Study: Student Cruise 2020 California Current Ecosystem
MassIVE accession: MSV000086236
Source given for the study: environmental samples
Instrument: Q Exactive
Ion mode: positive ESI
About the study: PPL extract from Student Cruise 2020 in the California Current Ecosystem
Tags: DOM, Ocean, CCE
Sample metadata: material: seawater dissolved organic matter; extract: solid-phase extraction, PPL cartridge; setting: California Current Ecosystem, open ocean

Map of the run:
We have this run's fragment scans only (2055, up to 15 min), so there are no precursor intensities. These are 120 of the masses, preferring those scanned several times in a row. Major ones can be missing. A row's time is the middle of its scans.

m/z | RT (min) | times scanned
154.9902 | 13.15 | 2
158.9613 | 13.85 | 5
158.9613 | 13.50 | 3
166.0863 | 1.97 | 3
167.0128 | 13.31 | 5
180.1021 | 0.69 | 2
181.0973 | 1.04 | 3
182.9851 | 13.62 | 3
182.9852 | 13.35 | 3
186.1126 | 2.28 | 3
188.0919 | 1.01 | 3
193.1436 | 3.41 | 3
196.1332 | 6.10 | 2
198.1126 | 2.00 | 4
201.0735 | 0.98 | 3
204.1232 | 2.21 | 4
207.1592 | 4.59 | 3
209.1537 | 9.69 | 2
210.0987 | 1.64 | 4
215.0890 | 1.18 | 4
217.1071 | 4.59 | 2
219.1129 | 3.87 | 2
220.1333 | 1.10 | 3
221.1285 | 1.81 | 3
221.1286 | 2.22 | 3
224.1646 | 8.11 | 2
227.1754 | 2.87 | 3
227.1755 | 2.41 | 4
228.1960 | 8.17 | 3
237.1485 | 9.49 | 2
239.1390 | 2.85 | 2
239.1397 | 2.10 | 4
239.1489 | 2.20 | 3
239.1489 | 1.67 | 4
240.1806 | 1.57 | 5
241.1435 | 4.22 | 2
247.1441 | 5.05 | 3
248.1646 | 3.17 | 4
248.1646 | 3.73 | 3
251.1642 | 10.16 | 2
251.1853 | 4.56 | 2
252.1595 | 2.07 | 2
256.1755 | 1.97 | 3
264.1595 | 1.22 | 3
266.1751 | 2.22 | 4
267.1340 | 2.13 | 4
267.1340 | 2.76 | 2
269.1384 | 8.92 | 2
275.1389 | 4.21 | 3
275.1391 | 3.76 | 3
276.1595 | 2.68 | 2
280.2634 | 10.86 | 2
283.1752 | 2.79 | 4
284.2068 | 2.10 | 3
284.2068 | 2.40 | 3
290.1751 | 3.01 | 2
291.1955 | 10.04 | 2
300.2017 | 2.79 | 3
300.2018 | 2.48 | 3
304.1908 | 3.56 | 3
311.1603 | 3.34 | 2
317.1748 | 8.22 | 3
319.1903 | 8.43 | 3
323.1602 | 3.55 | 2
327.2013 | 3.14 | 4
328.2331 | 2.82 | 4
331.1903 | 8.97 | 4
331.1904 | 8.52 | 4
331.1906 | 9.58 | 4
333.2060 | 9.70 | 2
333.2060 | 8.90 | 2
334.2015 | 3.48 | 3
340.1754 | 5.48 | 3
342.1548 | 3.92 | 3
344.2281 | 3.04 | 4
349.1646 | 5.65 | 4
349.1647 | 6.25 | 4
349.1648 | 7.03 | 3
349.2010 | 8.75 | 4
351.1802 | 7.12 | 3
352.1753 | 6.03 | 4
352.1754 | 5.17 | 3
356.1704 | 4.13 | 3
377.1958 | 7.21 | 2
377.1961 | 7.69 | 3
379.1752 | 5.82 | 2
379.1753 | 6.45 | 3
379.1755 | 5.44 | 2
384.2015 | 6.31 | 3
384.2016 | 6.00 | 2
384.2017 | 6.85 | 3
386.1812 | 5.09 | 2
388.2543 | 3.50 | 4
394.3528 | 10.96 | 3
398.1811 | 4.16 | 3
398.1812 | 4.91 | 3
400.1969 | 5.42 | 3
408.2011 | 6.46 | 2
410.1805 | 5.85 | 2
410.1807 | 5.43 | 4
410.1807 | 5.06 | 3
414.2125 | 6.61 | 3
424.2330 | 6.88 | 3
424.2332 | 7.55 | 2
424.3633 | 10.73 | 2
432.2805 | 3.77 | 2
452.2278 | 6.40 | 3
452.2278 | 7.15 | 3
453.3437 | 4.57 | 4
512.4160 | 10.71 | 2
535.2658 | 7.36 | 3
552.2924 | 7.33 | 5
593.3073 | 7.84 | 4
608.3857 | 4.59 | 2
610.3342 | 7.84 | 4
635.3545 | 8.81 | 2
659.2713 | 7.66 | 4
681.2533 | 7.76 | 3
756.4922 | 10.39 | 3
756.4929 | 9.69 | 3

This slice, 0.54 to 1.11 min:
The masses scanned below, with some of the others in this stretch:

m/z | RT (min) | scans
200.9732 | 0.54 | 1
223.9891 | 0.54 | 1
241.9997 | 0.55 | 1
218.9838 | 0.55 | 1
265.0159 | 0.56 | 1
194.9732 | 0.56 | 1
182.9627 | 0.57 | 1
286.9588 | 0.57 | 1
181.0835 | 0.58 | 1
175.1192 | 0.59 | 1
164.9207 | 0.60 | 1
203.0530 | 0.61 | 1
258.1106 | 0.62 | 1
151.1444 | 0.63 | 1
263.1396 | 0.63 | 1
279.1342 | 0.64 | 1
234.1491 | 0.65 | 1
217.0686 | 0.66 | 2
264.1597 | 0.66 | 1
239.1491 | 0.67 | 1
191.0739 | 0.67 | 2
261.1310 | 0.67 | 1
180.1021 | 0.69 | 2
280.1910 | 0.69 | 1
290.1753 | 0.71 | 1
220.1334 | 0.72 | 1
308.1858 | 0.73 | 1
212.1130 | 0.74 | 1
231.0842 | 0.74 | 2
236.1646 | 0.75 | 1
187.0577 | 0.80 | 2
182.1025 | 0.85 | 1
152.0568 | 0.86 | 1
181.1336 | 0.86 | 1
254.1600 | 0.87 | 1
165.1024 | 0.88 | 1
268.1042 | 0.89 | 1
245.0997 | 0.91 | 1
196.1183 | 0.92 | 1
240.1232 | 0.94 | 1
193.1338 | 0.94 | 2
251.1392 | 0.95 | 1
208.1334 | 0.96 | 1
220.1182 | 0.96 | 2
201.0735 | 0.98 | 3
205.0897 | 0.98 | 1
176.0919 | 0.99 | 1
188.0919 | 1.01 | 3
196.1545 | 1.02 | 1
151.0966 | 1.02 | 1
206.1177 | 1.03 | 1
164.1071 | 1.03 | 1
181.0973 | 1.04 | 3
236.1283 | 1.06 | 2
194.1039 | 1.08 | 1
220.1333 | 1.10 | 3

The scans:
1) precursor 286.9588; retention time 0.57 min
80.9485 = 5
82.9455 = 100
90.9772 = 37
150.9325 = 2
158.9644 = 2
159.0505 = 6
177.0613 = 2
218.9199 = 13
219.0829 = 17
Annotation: Likely inorganic or metal-containing ion.

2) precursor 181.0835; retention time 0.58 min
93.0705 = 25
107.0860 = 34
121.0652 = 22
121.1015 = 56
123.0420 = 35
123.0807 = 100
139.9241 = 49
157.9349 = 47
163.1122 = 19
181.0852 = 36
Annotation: Best ion formula, uncertain: C8H14NaO3+. Another ion of the same compound would help confirm this.
Assigned peaks: 181.0852 C8H14NaO3+ precursor | 123.0420 C5H8NaO2+ | 121.0652 C8H9O+ | 107.0860 C8H11+ | 93.0705 C7H9+

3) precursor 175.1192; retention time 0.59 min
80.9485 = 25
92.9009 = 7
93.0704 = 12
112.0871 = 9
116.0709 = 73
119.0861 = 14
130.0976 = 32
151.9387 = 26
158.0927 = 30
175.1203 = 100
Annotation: Likely formula C6H14N4O2 ([M+H]+, ion C6H15N4O2+).
Chance of each structure for C6H14N4O2 [M+H]+: Arginine, NC(N)=NCCCC(N)C(=O)O (0.34) | not listed (0.66)
Assigned peaks: 175.1203 C6H15N4O2+ precursor | 158.0927 C6H12N3O2+ | 130.0976 C5H12N3O+ | 116.0709 C5H10NO2+ | 112.0871 C5H10N3+

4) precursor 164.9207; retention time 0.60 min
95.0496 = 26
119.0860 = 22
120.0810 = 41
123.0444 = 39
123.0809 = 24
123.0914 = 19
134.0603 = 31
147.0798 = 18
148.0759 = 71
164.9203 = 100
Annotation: Unknown.

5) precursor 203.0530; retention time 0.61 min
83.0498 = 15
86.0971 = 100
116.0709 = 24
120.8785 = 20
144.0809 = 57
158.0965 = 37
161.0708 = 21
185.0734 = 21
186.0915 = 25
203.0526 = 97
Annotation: No annotation.

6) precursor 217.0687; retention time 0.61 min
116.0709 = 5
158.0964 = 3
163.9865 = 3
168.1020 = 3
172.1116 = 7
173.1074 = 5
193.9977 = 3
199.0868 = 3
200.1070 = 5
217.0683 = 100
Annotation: Likely inorganic or metal-containing ion. A better scan would help confirm this.

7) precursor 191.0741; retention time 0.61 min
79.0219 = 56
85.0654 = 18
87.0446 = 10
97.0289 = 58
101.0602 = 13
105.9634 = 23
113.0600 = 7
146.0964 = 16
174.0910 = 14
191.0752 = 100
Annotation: Low-mass fragments fit 113.0600 C6H9O2+, 101.0602 C5H9O2+, 87.0446 C4H7O2+, 85.0654 C5H9O+.

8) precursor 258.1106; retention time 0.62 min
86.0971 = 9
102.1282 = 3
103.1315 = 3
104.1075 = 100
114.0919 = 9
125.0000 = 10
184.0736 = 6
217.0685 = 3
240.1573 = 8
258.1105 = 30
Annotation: Composition C8H21NO6P+; not identified further.
Assigned peaks: 258.1105 C8H21NO6P+ precursor | 184.0736 C5H15NO4P+ | 125.0000 C2H6O4P+ | 114.0919 C6H12NO+ | 104.1075 C5H14NO+ | 86.0971 C5H12N+

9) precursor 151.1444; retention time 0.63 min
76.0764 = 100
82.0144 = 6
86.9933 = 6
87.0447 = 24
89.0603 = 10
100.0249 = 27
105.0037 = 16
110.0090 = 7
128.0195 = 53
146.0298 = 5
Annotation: Possibly a dimer of the ion at 76.0764. Low-mass fragments fit 76.0764 C3H10NO+.

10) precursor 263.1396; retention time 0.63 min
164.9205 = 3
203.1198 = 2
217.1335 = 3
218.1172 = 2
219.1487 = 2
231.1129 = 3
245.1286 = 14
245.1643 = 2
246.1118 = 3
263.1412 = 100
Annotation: Best ion formula, uncertain: C14H19N2O3+.
Assigned peaks: 263.1412 C14H19N2O3+ precursor | 245.1286 C14H17N2O2+ | 231.1129 C13H15N2O2+ | 217.1335 C13H17N2O+

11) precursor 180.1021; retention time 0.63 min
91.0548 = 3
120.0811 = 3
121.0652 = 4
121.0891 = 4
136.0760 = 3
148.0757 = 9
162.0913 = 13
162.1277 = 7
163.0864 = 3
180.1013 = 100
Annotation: Likely formula C10H13NO2 ([M+H]+, ion C10H14NO2+).
Assigned peaks: 180.1013 C10H14NO2+ precursor | 162.0913 C10H12NO+ | 148.0757 C9H10NO+ | 136.0760 C8H10NO+ | 121.0652 C8H9O+ | 120.0811 C8H10N+ | 91.0548 C7H7+

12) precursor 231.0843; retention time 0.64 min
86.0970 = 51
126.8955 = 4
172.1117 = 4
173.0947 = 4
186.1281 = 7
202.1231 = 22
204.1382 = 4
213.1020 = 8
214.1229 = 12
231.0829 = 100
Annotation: Not annotated.

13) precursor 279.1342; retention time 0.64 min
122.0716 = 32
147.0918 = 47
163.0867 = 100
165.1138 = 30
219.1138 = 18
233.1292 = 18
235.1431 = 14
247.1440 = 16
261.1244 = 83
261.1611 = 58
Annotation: Precursor loses H2O to 261.1244, CH2O2 to 233.1292, C2H4O2 to 219.1138, C5H8O4 to 147.0918. Low-mass fragments fit 163.0867 C9H11N2O+, 147.0918 C9H11N2+, 122.0716 C6H8N3+.

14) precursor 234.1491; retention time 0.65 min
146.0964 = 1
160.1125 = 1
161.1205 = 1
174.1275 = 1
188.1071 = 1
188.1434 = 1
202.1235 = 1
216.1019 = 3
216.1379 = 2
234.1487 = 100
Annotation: Composition C14H20NO2+; not identified further.
Assigned peaks: 234.1487 C14H20NO2+ precursor | 202.1235 C13H16NO+ | 188.1434 C13H18N+ | 188.1071 C12H14NO+ | 174.1275 C12H16N+ | 161.1205 C11H15N+• | 160.1125 C11H14N+ | 146.0964 C10H12N+

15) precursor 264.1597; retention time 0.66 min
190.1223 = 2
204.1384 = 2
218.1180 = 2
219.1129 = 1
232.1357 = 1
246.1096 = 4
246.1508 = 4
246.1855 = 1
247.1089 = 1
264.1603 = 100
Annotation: Likely formula C15H21NO3 ([M+H]+, ion C15H22NO3+).

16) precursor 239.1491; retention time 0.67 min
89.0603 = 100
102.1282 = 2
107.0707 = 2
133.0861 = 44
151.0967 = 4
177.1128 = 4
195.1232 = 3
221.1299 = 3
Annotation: [M+H]+ of C10H22O6, probably pentaethylene glycol, OCCOCCOCCOCCOCCO. Class: Organooxygen compounds.
Chance of each structure for C10H22O6 [M+H]+: pentaethylene glycol, OCCOCCOCCOCCOCCO (0.90) | not listed (0.10)
Assigned peaks: 89.0603 C4H9O2+ (*CCOCCO)

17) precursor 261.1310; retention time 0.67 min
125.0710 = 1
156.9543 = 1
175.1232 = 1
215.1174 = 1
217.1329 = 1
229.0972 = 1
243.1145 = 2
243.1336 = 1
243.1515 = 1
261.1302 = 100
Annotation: Comes out with scan 16, and the two masses fit one molecule, C10H22O6, as [M+H]+ there and [M+Na]+ here. The ion is then C10H22NaO6+.

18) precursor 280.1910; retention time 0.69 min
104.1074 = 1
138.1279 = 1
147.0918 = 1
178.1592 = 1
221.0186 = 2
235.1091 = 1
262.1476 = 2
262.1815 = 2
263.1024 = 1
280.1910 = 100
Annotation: Composition C16H26NO3+; not identified further.
Assigned peaks: 280.1910 C16H26NO3+ precursor | 262.1815 C16H24NO2+ | 178.1592 C12H20N+ | 138.1279 C9H16N+ | 104.1074 C5H14NO+

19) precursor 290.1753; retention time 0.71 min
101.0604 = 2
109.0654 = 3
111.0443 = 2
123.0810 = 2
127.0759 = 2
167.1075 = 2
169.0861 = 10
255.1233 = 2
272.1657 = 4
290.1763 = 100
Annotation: Composition C17H24NO3+; not identified further.
Assigned peaks: 290.1763 C17H24NO3+ precursor | 272.1657 C17H22NO2+ | 169.0861 C9H13O3+ | 167.1075 C10H15O2+ | 127.0759 C7H11O2+ | 111.0443 C6H7O2+ | 109.0654 C7H9O+ | 101.0604 C5H9O2+

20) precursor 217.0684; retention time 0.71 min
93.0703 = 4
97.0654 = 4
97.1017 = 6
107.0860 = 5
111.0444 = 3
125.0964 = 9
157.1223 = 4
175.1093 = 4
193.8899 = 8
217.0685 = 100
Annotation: Low-mass fragments fit 93.0703 C7H9+.

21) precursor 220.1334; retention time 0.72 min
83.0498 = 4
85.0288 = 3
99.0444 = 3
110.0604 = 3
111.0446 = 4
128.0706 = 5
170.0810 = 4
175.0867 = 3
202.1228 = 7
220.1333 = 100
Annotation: Likely formula C13H17NO2 ([M+H]+, ion C13H18NO2+).
Assigned peaks: 220.1333 C13H18NO2+ precursor | 202.1228 C13H16NO+ | 128.0706 C6H10NO2+ | 111.0446 C6H7O2+ | 110.0604 C6H8NO+ | 99.0444 C5H7O2+ | 85.0288 C4H5O2+ | 83.0498 C5H7O+

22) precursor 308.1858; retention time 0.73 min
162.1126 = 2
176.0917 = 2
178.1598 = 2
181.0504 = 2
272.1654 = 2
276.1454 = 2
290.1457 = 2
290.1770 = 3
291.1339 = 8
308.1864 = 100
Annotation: Likely formula C17H25NO4 ([M+H]+, ion C17H26NO4+).
Assigned peaks: 308.1864 C17H26NO4+ precursor | 272.1654 C17H22NO2+ | 181.0504 C9H9O4+ | 178.1598 C12H20N+ | 176.0917 C7H14NO4+ | 162.1126 C7H16NO3+

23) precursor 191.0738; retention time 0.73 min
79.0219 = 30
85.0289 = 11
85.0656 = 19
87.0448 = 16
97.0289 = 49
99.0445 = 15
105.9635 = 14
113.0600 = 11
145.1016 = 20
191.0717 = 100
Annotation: Low-mass fragments fit 113.0600 C6H9O2+, 99.0445 C5H7O2+, 87.0448 C4H7O2+, 85.0656 C5H9O+, 85.0289 C4H5O2+.

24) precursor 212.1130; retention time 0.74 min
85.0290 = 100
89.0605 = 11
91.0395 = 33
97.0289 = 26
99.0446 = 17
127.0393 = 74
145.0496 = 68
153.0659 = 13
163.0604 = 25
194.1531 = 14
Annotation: Likely formula C7H14O6 ([M+NH4]+, ion C7H18NO6+). Class: Organooxygen compounds.
Chance of each structure for C7H14O6 [M+NH4]+: Methyl beta-galactoside, COC1OC(CO)C(O)C(O)C1O (0.49) | 1-(5-hydroxy-4-methoxy-1,3-dioxan-2-yl)ethane-1,2-diol, COC1OC(C(O)CO)OCC1O (0.11) | not listed (0.40)
Assigned peaks: 163.0604 C6H11O5+ | 145.0496 C6H9O4+ | 127.0393 C6H7O3+ | 99.0446 C5H7O2+ | 97.0289 C5H5O2+ | 91.0395 C3H7O3+ | 89.0605 C4H9O2+ | 85.0290 C4H5O2+

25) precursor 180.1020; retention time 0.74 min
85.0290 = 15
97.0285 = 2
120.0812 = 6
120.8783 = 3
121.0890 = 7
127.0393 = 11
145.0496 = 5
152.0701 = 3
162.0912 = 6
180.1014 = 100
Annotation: Precursor loses H2O to 162.0912, C2H4 to 152.0701, C2H4O2 to 120.0812. Low-mass fragments fit 120.0812 C8H10N+, 97.0285 C5H5O2+, 85.0290 C4H5O2+.

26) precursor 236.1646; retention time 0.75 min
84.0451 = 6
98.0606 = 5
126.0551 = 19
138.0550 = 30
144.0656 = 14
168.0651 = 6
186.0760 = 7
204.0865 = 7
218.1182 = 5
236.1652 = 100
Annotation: Likely formula C14H21NO2 ([M+H]+, ion C14H22NO2+).
Assigned peaks: 236.1652 C14H22NO2+ precursor | 138.0550 C7H8NO2+ | 126.0551 C6H8NO2+ | 98.0606 C5H8NO+ | 84.0451 C4H6NO+

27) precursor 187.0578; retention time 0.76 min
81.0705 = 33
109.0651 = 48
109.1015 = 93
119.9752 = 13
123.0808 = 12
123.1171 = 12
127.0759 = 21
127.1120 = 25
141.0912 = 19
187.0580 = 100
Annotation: Best ion formula, uncertain: C6H12NaO5+. A better scan would help confirm this. Some main peaks are unassigned, so the spectrum may be mixed.

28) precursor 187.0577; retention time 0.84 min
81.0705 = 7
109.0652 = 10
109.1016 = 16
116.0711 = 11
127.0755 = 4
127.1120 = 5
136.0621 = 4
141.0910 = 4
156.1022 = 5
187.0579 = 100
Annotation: Composition C6H12NaO5+; not identified further. A better scan would help confirm this.

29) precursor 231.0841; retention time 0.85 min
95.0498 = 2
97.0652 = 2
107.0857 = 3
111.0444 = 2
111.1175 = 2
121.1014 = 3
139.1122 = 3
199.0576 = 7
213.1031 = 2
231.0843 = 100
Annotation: Best ion formula, uncertain: C8H16NaO6+. A better scan would help confirm this.

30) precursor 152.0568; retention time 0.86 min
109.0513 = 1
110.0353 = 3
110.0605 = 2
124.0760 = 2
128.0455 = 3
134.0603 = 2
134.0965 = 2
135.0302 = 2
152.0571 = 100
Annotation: Composition C5H6N5O+; not identified further.

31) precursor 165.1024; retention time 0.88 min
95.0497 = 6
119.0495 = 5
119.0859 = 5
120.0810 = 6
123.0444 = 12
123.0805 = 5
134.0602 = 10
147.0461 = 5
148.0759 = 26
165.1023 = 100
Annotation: Composition C9H13N2O+; not identified further.
Assigned peaks: 165.1023 C9H13N2O+ precursor | 148.0759 C9H10NO+ | 134.0602 C8H8NO+ | 120.0810 C8H10N+ | 119.0495 C8H7O+ | 95.0497 C6H7O+

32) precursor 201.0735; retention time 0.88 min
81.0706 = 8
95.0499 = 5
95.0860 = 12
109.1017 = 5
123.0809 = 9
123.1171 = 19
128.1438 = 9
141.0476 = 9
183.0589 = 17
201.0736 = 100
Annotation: Best ion formula, uncertain: C7H14NaO5+. A better scan would help confirm this.

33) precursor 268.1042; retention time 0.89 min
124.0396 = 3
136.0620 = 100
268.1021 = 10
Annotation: [M+H]+ of C10H13N5O4, probably Adenosine, Nc1ncnc2c1ncn2C1OC(CO)C(O)C1O.
Chance of each structure for C10H13N5O4 [M+H]+: Adenosine, Nc1ncnc2c1ncn2C1OC(CO)C(O)C1O (0.81) | not listed (0.19)
Assigned peaks: 268.1021 C10H14N5O4+ precursor | 136.0620 C5H6N5+ protonated adenine

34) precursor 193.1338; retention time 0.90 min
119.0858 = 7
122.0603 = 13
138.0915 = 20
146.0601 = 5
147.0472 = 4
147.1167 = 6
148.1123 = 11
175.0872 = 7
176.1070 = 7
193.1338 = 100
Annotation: Composition C11H17N2O+; not identified further.
Assigned peaks: 193.1338 C11H17N2O+ precursor | 176.1070 C11H14NO+ | 148.1123 C10H14N+ | 138.0915 C8H12NO+ | 122.0603 C7H8NO+ | 119.0858 C9H11+

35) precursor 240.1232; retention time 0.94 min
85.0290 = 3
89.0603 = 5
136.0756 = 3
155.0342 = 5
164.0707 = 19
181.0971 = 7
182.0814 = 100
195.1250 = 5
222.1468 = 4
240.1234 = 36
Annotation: Likely formula C12H17NO4 ([M+H]+, ion C12H18NO4+).
Assigned peaks: 240.1234 C12H18NO4+ precursor | 182.0814 C9H12NO3+ | 164.0707 C9H10NO2+ | 155.0342 C7H7O4+ | 89.0603 C4H9O2+

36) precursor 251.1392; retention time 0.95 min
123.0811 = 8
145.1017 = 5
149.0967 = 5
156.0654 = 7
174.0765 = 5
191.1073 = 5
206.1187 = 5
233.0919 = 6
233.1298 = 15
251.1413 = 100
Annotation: Best ion formula, uncertain: C13H19N2O3+.
Chance of each structure for C13H18N2O3 [M+H]+: Heptabarb, CCC1(C2=CCCCCC2)C(=O)NC(=O)NC1=O (0.50) | not listed (0.50)
Assigned peaks: 251.1413 C13H19N2O3+ precursor | 233.1298 C13H17N2O2+ | 206.1187 C12H16NO2+ | 191.1073 C12H15O2+ | 156.0654 C7H10NO3+ | 149.0967 C10H13O+

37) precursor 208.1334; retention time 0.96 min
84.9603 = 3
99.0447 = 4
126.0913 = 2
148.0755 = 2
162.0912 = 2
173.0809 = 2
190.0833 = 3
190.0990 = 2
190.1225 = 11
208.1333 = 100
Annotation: Composition C12H18NO2+; not identified further.
Assigned peaks: 208.1333 C12H18NO2+ precursor | 190.1225 C12H16NO+ | 190.0990 C12H14O2+• | 162.0912 C10H12NO+ | 148.0755 C9H10NO+ | 126.0913 C7H12NO+ | 99.0447 C5H7O2+

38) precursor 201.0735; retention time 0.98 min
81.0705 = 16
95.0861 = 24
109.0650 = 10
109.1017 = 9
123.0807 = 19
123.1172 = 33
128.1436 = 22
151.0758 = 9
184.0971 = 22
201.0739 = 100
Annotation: Unknown.

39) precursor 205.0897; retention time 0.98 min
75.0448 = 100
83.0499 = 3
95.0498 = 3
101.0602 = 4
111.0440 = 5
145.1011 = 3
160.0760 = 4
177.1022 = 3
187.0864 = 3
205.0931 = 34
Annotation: Candidate ion formulas, none certain: C9H17O3S+, score 0.77. Assuming C9H17O3S+: assigned ions: 111.0440 C6H7O2+, 101.0602 C5H9O2+, 75.0448 C3H7O2+.

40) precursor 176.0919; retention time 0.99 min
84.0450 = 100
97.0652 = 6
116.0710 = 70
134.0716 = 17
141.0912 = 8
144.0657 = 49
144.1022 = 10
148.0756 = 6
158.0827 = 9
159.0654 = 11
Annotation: Tentatively dimethyl 2-aminopentanedioate, COC(=O)CCC(N)C(=O)OC (C7H13NO4, [M+H]+). Class: Carboxylic acids and derivatives.
Chance of each structure for C7H13NO4 [M+H]+: dimethyl 2-aminopentanedioate, COC(=O)CCC(N)C(=O)OC (0.68) | not listed (0.32)
Assigned peaks: 159.0654 C7H11O4+ | 158.0827 C7H12NO3+ | 144.0657 C6H10NO3+ | 116.0710 C5H10NO2+ | 97.0652 C6H9O+ | 84.0450 C4H6NO+

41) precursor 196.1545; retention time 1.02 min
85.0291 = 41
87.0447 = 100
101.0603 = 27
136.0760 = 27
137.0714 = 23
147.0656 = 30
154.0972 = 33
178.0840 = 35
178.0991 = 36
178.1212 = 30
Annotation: Best ion formula, uncertain: C8H22NO4+.

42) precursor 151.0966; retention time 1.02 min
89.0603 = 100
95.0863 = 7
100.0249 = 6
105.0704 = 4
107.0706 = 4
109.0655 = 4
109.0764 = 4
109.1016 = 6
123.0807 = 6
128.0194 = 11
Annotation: Candidate ion formulas, none certain: C6H15O4+, score 0.78. If right, neutral C6H14O4, [M+H]+. Assuming C6H15O4+: assigned ions: 107.0706 C4H11O3+, 89.0603 C4H9O2+.

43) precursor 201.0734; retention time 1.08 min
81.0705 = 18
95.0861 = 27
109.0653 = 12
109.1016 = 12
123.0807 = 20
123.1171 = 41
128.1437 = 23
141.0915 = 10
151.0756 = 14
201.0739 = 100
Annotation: Best ion formula, uncertain: C7H14NaO5+. A better scan would help confirm this.

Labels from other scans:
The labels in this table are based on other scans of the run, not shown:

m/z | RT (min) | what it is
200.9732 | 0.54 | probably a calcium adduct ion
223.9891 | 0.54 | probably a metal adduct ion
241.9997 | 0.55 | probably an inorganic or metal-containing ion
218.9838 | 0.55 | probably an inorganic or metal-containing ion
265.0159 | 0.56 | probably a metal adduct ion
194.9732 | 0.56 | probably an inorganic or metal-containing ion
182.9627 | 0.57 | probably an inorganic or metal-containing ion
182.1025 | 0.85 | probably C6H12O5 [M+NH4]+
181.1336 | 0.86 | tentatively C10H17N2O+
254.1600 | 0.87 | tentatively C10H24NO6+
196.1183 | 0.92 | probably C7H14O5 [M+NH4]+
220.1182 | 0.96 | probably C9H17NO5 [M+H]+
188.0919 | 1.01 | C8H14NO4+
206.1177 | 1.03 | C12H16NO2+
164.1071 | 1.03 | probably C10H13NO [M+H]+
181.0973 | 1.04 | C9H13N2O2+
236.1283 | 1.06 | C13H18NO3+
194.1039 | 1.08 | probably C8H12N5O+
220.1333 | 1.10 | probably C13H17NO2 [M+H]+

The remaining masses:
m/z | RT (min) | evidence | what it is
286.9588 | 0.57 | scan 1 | probably an inorganic or metal-containing ion
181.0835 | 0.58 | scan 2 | tentatively C8H14NaO3+
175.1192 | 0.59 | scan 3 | probably C6H14N4O2 [M+H]+
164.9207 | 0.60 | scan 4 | unassigned
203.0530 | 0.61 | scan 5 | unassigned
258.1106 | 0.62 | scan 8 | C8H21NO6P+
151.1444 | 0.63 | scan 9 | unassigned
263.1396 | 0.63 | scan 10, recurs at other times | tentatively C14H19N2O3+ (perhaps background, or a peak's tail)
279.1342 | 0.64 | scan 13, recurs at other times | unassigned (perhaps background, or a peak's tail)
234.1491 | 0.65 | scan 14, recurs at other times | C14H20NO2+ (perhaps background, or a peak's tail)
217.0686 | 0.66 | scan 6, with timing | probably [M+Na]+ of the molecule that gives 212.1130 (C7H14O6)
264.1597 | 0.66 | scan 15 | probably C15H21NO3 [M+H]+
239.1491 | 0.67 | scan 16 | likely pentaethylene glycol, C10H22O6 [M+H]+, usually a lab contaminant
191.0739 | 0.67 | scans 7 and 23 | unassigned
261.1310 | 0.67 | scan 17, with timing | probably [M+Na]+ of the molecule that gives 239.1491 (likely pentaethylene glycol), usually a lab contaminant
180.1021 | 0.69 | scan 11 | probably C10H13NO2 [M+H]+
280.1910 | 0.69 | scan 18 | C16H26NO3+
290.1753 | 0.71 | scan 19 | C17H24NO3+
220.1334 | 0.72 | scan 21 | probably C13H17NO2 [M+H]+
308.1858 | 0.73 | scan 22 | probably C17H25NO4 [M+H]+
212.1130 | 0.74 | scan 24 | probably C7H14O6 [M+NH4]+
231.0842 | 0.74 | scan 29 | tentatively C8H16NaO6+
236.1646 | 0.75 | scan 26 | probably C14H21NO2 [M+H]+
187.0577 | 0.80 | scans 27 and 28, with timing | probably [M+Na]+ of the molecule that gives 182.1025 (C6H12O5)
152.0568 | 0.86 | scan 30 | probably C5H6N5O+
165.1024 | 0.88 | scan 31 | C9H13N2O+
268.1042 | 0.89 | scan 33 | likely Adenosine, C10H13N5O4 [M+H]+
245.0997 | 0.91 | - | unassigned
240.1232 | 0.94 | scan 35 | probably C12H17NO4 [M+H]+
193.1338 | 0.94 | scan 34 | C11H17N2O+
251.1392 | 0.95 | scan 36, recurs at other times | tentatively C13H19N2O3+ (perhaps background, or a peak's tail)
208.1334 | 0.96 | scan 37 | C12H18NO2+
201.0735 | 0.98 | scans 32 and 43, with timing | probably [M+Na]+ of the molecule that gives 196.1183 (C7H14O5)
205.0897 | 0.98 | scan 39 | unassigned
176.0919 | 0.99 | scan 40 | tentatively dimethyl 2-aminopentanedioate, C7H13NO4 [M+H]+
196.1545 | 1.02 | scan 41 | tentatively C8H22NO4+
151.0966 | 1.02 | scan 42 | unassigned

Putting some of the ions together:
- At 0.67 min, 2 masses probably come from one molecule, likely pentaethylene glycol (C10H22O6), usually a lab contaminant: 239.1491 [M+H]+ and 261.1310 [M+Na]+.
- At 0.74 min, 2 masses probably come from one molecule, C7H14O6: 212.1130 [M+NH4]+ and 217.0686 [M+Na]+.
- At 0.85 min, 2 masses probably come from one molecule, C6H12O5: 182.1025 [M+NH4]+ and 187.0577 [M+Na]+.
- At 0.92 min, 2 masses probably come from one molecule, C7H14O5: 196.1183 [M+NH4]+ and 201.0735 [M+Na]+.